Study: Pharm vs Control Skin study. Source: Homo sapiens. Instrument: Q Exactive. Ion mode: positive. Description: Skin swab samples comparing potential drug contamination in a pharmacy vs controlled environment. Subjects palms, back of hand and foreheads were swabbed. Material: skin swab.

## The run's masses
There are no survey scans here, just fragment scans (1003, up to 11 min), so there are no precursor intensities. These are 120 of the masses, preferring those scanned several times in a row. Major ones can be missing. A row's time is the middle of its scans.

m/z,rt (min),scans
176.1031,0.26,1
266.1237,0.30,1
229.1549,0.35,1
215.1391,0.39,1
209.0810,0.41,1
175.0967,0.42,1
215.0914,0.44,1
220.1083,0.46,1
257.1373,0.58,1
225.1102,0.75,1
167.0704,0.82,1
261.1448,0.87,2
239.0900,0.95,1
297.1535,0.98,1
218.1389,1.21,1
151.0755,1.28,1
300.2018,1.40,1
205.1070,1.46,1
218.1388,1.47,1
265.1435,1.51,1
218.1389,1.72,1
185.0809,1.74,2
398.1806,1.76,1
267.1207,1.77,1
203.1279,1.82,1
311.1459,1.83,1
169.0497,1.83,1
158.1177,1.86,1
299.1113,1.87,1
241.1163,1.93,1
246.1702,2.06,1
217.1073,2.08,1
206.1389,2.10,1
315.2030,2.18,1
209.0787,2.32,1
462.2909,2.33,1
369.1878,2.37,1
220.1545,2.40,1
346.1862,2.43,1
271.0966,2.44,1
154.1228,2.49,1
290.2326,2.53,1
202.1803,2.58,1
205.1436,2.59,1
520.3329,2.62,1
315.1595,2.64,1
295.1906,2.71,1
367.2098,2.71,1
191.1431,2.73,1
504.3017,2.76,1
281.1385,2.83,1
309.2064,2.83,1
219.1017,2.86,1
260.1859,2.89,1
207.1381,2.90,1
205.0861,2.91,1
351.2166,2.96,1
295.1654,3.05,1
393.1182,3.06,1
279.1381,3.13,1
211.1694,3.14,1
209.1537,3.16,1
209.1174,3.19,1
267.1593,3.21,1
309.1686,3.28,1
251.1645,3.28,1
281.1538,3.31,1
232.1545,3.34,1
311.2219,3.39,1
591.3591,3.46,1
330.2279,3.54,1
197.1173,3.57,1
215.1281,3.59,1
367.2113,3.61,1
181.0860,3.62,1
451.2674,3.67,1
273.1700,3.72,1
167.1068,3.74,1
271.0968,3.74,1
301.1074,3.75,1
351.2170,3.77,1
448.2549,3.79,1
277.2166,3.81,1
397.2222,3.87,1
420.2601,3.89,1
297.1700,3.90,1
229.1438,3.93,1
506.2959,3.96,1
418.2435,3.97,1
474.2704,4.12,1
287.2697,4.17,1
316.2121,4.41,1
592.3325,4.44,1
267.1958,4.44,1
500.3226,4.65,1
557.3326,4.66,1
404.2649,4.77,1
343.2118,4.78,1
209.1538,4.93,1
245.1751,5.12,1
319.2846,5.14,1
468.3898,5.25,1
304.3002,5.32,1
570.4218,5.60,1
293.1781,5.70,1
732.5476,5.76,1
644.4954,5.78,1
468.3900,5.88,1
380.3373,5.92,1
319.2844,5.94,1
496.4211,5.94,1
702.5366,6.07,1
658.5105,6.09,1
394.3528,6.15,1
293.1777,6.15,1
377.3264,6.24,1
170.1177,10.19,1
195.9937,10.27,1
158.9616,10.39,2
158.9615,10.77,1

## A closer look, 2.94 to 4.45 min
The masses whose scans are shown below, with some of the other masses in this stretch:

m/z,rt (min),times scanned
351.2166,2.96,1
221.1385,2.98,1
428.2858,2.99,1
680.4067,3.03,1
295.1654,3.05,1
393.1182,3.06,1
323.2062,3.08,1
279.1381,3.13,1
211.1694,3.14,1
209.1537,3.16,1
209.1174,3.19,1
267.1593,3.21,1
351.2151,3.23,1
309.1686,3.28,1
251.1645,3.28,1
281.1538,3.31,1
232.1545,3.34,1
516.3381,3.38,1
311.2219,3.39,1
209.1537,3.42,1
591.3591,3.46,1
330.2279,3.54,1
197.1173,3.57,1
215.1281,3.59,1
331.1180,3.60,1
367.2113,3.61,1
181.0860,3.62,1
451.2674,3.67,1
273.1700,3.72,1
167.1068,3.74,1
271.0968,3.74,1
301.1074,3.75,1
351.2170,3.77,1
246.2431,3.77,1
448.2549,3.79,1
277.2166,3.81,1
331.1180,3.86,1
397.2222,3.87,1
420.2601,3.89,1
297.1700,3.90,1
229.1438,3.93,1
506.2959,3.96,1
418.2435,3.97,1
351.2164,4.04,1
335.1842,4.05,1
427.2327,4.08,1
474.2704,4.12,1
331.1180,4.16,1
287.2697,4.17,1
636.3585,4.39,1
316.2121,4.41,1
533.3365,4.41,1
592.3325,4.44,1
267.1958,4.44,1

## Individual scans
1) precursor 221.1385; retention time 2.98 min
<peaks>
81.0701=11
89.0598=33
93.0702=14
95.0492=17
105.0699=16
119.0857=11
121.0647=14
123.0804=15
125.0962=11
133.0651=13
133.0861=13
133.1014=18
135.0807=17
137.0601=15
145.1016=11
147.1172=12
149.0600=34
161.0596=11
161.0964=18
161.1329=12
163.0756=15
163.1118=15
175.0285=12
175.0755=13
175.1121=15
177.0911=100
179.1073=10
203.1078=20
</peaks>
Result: Likely formula C10H20O5 ([M+H]+, ion C10H21O5+).

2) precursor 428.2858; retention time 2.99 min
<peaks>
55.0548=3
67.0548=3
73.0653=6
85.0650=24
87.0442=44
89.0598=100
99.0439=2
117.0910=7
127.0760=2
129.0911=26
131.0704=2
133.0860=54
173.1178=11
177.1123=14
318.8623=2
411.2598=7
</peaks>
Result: Tentatively C=CCOCCOCCOCCOCCOCCOCCOCCOCCO (C19H38O9, [M+NH4]+).
Assigned peaks:
73.0653 = C4H9O+
85.0650 = C5H9O+
87.0442 = C4H7O2+
89.0598 = C4H9O2+
117.0910 = C6H13O2+
129.0911 = C7H13O2+
133.0860 = C6H13O3+
173.1178 = C9H17O3+
177.1123 = C8H17O4+
411.2598 = C19H39O9+
Ranked candidates for C19H38O9 [M+NH4]+:
C=CCOCCOCCOCCOCCOCCOCCOCCOCCO 0.62
C=C(C)OCCOCCOCCOCCOCCOCCOCCOCCO 0.05
none of these 0.33

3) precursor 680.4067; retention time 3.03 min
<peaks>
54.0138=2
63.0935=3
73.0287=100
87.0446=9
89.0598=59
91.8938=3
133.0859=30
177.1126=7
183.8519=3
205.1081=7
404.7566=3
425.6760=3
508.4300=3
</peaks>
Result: Likely formula C29H58O16 ([M+NH4]+, ion C29H62NO16+).
Assigned peaks:
73.0287 = C3H5O2+
87.0446 = C4H7O2+
89.0598 = C4H9O2+
133.0859 = C6H13O3+
177.1126 = C8H17O4+
205.1081 = C9H17O5+
Ranked candidates for C29H58O16 [M+NH4]+:
O=COCCOCCOCCOCCOCCOCCOCCOCCOCCOCCOCCOCCOCCOCCO (in silico) 0.18
O=C(O)CCOCCOCCOCCOCCOCCOCCOCCOCCOCCOCCOCCOCCOCCO 0.07
COC(=O)COCCOCCOCCOCCOCCOCCOCCOCCOCCOCCOCCOCCOCCO 0.04
none of these 0.71

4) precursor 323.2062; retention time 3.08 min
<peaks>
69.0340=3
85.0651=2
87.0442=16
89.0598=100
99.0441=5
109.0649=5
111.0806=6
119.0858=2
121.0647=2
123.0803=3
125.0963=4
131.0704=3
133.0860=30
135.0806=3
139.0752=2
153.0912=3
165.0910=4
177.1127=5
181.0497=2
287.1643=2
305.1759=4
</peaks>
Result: Ion formula probably C15H31O7+. Another ion of the same compound would help confirm this.
Assigned peaks:
87.0442 = C4H7O2+
89.0598 = C4H9O2+
99.0441 = C5H7O2+
109.0649 = C7H9O+
111.0806 = C7H11O+
133.0860 = C6H13O3+
177.1127 = C8H17O4+

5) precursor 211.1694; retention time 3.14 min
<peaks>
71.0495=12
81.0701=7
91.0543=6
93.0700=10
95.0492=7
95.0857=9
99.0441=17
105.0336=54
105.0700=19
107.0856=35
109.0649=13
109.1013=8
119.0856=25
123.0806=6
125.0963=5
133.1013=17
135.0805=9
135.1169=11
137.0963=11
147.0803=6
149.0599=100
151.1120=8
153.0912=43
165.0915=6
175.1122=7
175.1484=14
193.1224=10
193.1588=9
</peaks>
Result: Likely formula C13H22O2 ([M+H]+, ion C13H23O2+).
Assigned peaks:
71.0495 = C4H7O+
81.0701 = C6H9+
91.0543 = C7H7+
93.0700 = C7H9+
95.0492 = C6H7O+
95.0857 = C7H11+
99.0441 = C5H7O2+
105.0700 = C8H9+
107.0856 = C8H11+
109.0649 = C7H9O+
109.1013 = C8H13+
123.0806 = C8H11O+
125.0963 = C8H13O+
133.1013 = C10H13+
135.1169 = C10H15+
137.0963 = C9H13O+
151.1120 = C10H15O+
153.0912 = C9H13O2+
175.1484 = C13H19+
193.1588 = C13H21O+

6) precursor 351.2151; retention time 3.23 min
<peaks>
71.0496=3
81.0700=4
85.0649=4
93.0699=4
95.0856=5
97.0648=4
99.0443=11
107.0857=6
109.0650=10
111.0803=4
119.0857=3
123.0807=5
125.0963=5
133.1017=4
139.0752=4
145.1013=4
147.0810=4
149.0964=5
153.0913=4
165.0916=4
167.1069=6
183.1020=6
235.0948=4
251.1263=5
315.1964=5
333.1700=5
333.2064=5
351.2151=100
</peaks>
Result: By mass alone: 167.1069 C10H15O2+, 153.0913 C9H13O2+, 149.0964 C10H13O+, 145.1013 C11H13+, 133.1017 C10H13+, 125.0963 C8H13O+, 123.0807 C8H11O+, 119.0857 C9H11+, 111.0803 C7H11O+, 109.0650 C7H9O+, 107.0857 C8H11+, 99.0443 C5H7O2+, 97.0648 C6H9O+, 95.0856 C7H11+, 93.0699 C7H9+, 85.0649 C5H9O+, 81.0700 C6H9+, 71.0496 C4H7O+. Ranked ion formulas (unconfirmed): C18H32NaO5+, score 0.21. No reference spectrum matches.

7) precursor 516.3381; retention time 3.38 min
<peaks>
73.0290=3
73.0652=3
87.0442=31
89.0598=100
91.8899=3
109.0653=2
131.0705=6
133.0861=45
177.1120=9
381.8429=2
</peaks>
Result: Ion formula probably C23H50NO11+.
Assigned peaks:
87.0442 = C4H7O2+
89.0598 = C4H9O2+
131.0705 = C6H11O3+
133.0861 = C6H13O3+
177.1120 = C8H17O4+
Ranked candidates for C23H46O11 [M+NH4]+:
C=CCOCCOCCOCCOCCOCCOCCOCCOCCOCCOCCO 0.15
C=C(C)OCCOCCOCCOCCOCCOCCOCCOCCOCCOCCO (in silico) 0.07
none of these 0.78

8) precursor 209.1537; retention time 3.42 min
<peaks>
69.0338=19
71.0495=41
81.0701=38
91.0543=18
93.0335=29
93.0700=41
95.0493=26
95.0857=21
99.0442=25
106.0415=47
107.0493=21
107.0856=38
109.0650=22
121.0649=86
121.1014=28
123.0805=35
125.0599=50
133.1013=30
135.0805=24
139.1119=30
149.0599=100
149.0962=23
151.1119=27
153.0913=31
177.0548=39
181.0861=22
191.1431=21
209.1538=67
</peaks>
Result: Likely formula C13H20O2 ([M+H]+, ion C13H21O2+).
Assigned peaks:
69.0338 = C4H5O+
71.0495 = C4H7O+
81.0701 = C6H9+
91.0543 = C7H7+
93.0335 = C6H5O+
93.0700 = C7H9+
95.0493 = C6H7O+
95.0857 = C7H11+
99.0442 = C5H7O2+
106.0415 = C7H6O+•
107.0493 = C7H7O+
107.0856 = C8H11+
109.0650 = C7H9O+
121.0649 = C8H9O+
121.1014 = C9H13+
123.0805 = C8H11O+
125.0599 = C7H9O2+
133.1013 = C10H13+
135.0805 = C9H11O+
139.1119 = C9H15O+
149.0962 = C10H13O+
151.1119 = C10H15O+
153.0913 = C9H13O2+
191.1431 = C13H19O+
209.1538 = C13H21O2+ (precursor)

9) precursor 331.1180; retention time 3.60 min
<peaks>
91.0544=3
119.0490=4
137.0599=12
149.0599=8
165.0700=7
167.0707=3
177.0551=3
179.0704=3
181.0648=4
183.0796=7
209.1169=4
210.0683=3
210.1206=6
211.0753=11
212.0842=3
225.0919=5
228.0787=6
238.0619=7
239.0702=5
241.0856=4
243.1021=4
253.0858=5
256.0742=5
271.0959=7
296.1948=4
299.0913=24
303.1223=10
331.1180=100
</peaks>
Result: Likely formula C18H18O6 ([M+H]+, ion C18H19O6+).
Assigned peaks:
91.0544 = C7H7+
119.0490 = C8H7O+
137.0599 = C8H9O2+
149.0599 = C9H9O2+
165.0700 = C13H9+
167.0707 = C9H11O3+
177.0551 = C10H9O3+
179.0704 = C10H11O3+
181.0648 = C13H9O+
210.0683 = C14H10O2+•
211.0753 = C14H11O2+
212.0842 = C14H12O2+•
225.0919 = C15H13O2+
228.0787 = C14H12O3+•
238.0619 = C15H10O3+•
239.0702 = C15H11O3+
241.0856 = C15H13O3+
243.1021 = C15H15O3+
253.0858 = C16H13O3+
256.0742 = C15H12O4+•
271.0959 = C16H15O4+
299.0913 = C17H15O5+
303.1223 = C17H19O5+
331.1180 = C18H19O6+ (precursor)

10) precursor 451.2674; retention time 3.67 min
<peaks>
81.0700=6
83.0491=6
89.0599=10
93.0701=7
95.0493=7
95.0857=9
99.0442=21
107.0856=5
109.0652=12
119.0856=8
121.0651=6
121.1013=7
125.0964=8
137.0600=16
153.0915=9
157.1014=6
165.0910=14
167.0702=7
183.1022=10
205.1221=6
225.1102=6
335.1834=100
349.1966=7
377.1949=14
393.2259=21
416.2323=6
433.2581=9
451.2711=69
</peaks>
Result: By mass alone: 157.1014 C12H13+, 153.0915 C9H13O2+, 137.0600 C8H9O2+, 125.0964 C8H13O+, 121.1013 C9H13+, 121.0651 C8H9O+, 119.0856 C9H11+, 109.0652 C7H9O+, 107.0856 C8H11+, 99.0442 C5H7O2+, 95.0857 C7H11+, 95.0493 C6H7O+, 93.0701 C7H9+, 89.0599 C4H9O2+, 83.0491 C5H7O+, 81.0700 C6H9+. Ranked ion formulas (unconfirmed): C23H40NaO7+, score 0.37. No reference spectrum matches.

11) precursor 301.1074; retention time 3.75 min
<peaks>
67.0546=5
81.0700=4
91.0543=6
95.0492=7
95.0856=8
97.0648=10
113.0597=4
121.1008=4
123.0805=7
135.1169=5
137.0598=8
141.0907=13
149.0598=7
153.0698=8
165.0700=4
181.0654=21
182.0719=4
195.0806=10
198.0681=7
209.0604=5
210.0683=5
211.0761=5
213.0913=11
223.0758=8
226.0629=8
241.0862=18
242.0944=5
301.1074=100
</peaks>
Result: Likely formula C17H16O5 ([M+H]+, ion C17H17O5+).
Assigned peaks:
67.0546 = C5H7+
81.0700 = C6H9+
91.0543 = C7H7+
95.0492 = C6H7O+
95.0856 = C7H11+
97.0648 = C6H9O+
113.0597 = C6H9O2+
121.1008 = C9H13+
123.0805 = C8H11O+
137.0598 = C8H9O2+
149.0598 = C9H9O2+
153.0698 = C12H9+
165.0700 = C13H9+
181.0654 = C13H9O+
182.0719 = C13H10O+•
195.0806 = C14H11O+
198.0681 = C13H10O2+•
209.0604 = C14H9O2+
210.0683 = C14H10O2+•
211.0761 = C14H11O2+
213.0913 = C14H13O2+
223.0758 = C15H11O2+
226.0629 = C14H10O3+•
241.0862 = C15H13O3+
242.0944 = C15H14O3+•
301.1074 = C17H17O5+ (precursor)
Ranked candidates for C17H16O5 [M+H]+:
COc1cc(C=Cc2cc(C=O)c(O)c(OC)c2)ccc1O 0.12
COc1cc(C=Cc2cc(C=O)cc(OC)c2O)ccc1O (in silico) 0.05
none of these 0.83

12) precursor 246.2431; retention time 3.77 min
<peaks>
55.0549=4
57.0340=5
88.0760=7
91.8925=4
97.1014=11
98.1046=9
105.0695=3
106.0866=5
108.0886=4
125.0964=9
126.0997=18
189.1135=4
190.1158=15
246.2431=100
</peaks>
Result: The ion is C14H32NO2+.

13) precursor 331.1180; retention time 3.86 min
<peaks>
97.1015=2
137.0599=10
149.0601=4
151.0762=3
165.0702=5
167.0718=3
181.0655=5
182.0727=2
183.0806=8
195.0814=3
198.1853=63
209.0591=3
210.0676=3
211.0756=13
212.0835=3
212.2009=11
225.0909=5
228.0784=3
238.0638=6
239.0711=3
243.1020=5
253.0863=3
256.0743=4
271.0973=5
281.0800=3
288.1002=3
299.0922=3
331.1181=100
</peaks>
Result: Likely formula C18H18O6 ([M+H]+, ion C18H19O6+).

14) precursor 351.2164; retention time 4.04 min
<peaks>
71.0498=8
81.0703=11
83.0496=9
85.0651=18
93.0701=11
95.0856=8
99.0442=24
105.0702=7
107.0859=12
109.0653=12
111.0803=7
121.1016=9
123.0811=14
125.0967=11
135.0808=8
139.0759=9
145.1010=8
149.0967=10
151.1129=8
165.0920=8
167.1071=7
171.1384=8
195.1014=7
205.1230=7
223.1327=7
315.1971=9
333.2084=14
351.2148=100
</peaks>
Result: By mass alone: 171.1384 C10H19O2+, 167.1071 C10H15O2+, 149.0967 C10H13O+, 145.1010 C11H13+, 139.0759 C8H11O2+, 135.0808 C9H11O+, 125.0967 C8H13O+, 121.1016 C9H13+, 111.0803 C7H11O+, 109.0653 C7H9O+, 107.0859 C8H11+, 105.0702 C8H9+, 99.0442 C5H7O2+, 95.0856 C7H11+, 93.0701 C7H9+, 85.0651 C5H9O+, 83.0496 C5H7O+, 81.0703 C6H9+. No formula scored well. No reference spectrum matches.

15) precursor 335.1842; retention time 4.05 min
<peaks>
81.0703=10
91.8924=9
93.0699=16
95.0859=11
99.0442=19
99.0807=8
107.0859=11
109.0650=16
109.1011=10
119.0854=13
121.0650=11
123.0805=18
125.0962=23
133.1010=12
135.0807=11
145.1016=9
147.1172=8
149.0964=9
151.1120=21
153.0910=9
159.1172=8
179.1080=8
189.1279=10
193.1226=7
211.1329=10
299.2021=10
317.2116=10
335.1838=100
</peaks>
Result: By mass alone: 159.1172 C12H15+, 151.1120 C10H15O+, 149.0964 C10H13O+, 147.1172 C11H15+, 145.1016 C11H13+, 135.0807 C9H11O+, 133.1010 C10H13+, 125.0962 C8H13O+, 123.0805 C8H11O+, 121.0650 C8H9O+, 119.0854 C9H11+, 109.1011 C8H13+, 109.0650 C7H9O+, 107.0859 C8H11+, 99.0807 C6H11O+, 99.0442 C5H7O2+, 95.0859 C7H11+, 93.0699 C7H9+, 81.0703 C6H9+. No formula scored well. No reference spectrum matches.

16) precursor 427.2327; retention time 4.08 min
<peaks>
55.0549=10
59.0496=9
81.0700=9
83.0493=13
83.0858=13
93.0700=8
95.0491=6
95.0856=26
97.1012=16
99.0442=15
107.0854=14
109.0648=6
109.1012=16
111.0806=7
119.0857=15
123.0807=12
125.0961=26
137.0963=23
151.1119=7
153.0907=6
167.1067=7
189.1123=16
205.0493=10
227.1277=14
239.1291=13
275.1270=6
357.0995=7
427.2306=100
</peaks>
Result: Ranked ion formulas (unconfirmed): C22H35O8+, score 0.69. Assuming C22H35O8+: assigned product ions: 227.1277 C12H19O4+, 205.0493 C11H9O4+, 189.1123 C9H17O4+, 167.1067 C10H15O2+, 153.0907 C9H13O2+, 151.1119 C10H15O+, 137.0963 C9H13O+, 125.0961 C8H13O+, 123.0807 C8H11O+, 119.0857 C9H11+, 111.0806 C7H11O+, 109.1012 C8H13+, 109.0648 C7H9O+, 107.0854 C8H11+, 99.0442 C5H7O2+, 97.1012 C7H13+, 95.0856 C7H11+, 95.0491 C6H7O+, 93.0700 C7H9+, 83.0858 C6H11+, 83.0493 C5H7O+, 81.0700 C6H9+, 59.0496 C3H7O+, 55.0549 C4H7+. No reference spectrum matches. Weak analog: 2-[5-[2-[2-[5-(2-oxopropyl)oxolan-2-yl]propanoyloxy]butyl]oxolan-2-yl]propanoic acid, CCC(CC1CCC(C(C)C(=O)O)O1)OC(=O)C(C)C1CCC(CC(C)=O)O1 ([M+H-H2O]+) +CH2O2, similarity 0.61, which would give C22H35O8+.

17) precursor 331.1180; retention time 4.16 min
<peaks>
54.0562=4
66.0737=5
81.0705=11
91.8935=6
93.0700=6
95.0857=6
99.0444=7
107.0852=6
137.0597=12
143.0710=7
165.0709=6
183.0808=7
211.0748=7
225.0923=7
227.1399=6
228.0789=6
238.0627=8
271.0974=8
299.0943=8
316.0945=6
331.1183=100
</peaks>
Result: Ion formula probably C18H19O6+.
Assigned peaks:
81.0705 = C6H9+
93.0700 = C7H9+
95.0857 = C7H11+
99.0444 = C5H7O2+
107.0852 = C8H11+
137.0597 = C8H9O2+
143.0710 = C7H11O3+
165.0709 = C13H9+
183.0808 = C13H11O+
211.0748 = C14H11O2+
228.0789 = C14H12O3+•
238.0627 = C15H10O3+•
271.0974 = C16H15O4+
316.0945 = C17H16O6+•
331.1183 = C18H19O6+ (precursor)

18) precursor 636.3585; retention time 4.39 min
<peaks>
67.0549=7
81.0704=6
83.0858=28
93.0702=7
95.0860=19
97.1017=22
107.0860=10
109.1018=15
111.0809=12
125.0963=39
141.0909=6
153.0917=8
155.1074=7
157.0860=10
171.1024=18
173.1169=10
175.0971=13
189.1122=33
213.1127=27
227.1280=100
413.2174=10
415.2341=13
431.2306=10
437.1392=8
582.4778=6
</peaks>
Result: By mass alone: 173.1169 C9H17O3+, 157.0860 C8H13O3+, 141.0909 C8H13O2+, 125.0963 C8H13O+, 111.0809 C7H11O+, 107.0860 C8H11+, 97.1017 C7H13+, 95.0860 C7H11+, 93.0702 C7H9+, 83.0858 C6H11+. Ranked ion formulas (unconfirmed): C30H54NO13+, score 0.28. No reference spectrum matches.

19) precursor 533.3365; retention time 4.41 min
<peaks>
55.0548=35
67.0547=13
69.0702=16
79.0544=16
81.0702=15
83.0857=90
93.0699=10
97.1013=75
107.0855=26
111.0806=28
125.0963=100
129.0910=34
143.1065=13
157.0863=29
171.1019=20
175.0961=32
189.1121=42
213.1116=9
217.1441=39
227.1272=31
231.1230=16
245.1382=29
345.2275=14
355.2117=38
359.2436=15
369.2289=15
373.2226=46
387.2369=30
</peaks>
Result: By mass alone: 171.1019 C9H15O3+, 157.0863 C8H13O3+, 143.1065 C8H15O2+, 129.0910 C7H13O2+, 125.0963 C8H13O+, 111.0806 C7H11O+, 107.0855 C8H11+, 97.1013 C7H13+, 93.0699 C7H9+, 83.0857 C6H11+, 81.0702 C6H9+, 79.0544 C6H7+, 69.0702 C5H9+, 67.0547 C5H7+. No formula scored well. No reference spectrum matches.

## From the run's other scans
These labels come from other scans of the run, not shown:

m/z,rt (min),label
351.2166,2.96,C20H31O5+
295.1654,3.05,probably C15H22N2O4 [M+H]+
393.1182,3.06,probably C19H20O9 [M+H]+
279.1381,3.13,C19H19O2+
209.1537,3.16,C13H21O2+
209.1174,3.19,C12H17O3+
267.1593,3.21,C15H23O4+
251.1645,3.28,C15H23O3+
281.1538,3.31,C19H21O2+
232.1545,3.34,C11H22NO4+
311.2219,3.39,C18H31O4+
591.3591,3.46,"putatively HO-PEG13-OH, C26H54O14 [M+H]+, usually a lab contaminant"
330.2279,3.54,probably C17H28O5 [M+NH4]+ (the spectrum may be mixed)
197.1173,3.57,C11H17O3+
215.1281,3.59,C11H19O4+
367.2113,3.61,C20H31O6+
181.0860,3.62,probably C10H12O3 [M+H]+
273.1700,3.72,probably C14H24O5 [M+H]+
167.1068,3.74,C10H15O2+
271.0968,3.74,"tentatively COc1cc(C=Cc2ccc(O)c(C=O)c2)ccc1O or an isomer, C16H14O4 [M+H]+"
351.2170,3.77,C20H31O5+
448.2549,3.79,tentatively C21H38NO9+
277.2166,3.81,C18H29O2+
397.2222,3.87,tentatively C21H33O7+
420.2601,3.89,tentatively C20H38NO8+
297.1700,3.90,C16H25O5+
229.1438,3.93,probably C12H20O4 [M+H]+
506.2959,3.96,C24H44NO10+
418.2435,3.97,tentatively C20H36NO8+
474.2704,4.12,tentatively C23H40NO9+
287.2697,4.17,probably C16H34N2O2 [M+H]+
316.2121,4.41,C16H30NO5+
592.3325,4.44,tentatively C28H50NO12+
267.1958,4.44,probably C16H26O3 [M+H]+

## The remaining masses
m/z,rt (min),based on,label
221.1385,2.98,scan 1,probably C10H20O5 [M+H]+
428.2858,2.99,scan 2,"tentatively C=CCOCCOCCOCCOCCOCCOCCOCCOCCO, C19H38O9 [M+NH4]+, usually a lab contaminant"
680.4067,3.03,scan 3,probably C29H58O16 [M+NH4]+
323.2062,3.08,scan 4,tentatively C15H31O7+
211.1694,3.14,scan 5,probably C13H22O2 [M+H]+
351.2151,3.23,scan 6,unknown
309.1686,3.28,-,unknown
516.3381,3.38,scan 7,"tentatively C23H50NO11+, in a PEG-type series, so probably a contaminant"
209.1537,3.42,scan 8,probably C13H20O2 [M+H]+
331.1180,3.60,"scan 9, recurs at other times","probably C18H18O6 [M+H]+ (perhaps background, or a peak's tail)"
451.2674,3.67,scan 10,unknown
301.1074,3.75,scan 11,probably C17H16O5 [M+H]+
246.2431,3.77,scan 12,probably C14H32NO2+
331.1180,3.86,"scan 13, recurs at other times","probably C18H18O6 [M+H]+ (perhaps background, or a peak's tail)"
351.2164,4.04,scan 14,unknown
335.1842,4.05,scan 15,unknown
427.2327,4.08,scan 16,unknown
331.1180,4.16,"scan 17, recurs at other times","tentatively C18H19O6+ (perhaps background, or a peak's tail)"
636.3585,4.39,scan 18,unknown
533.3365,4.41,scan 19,unknown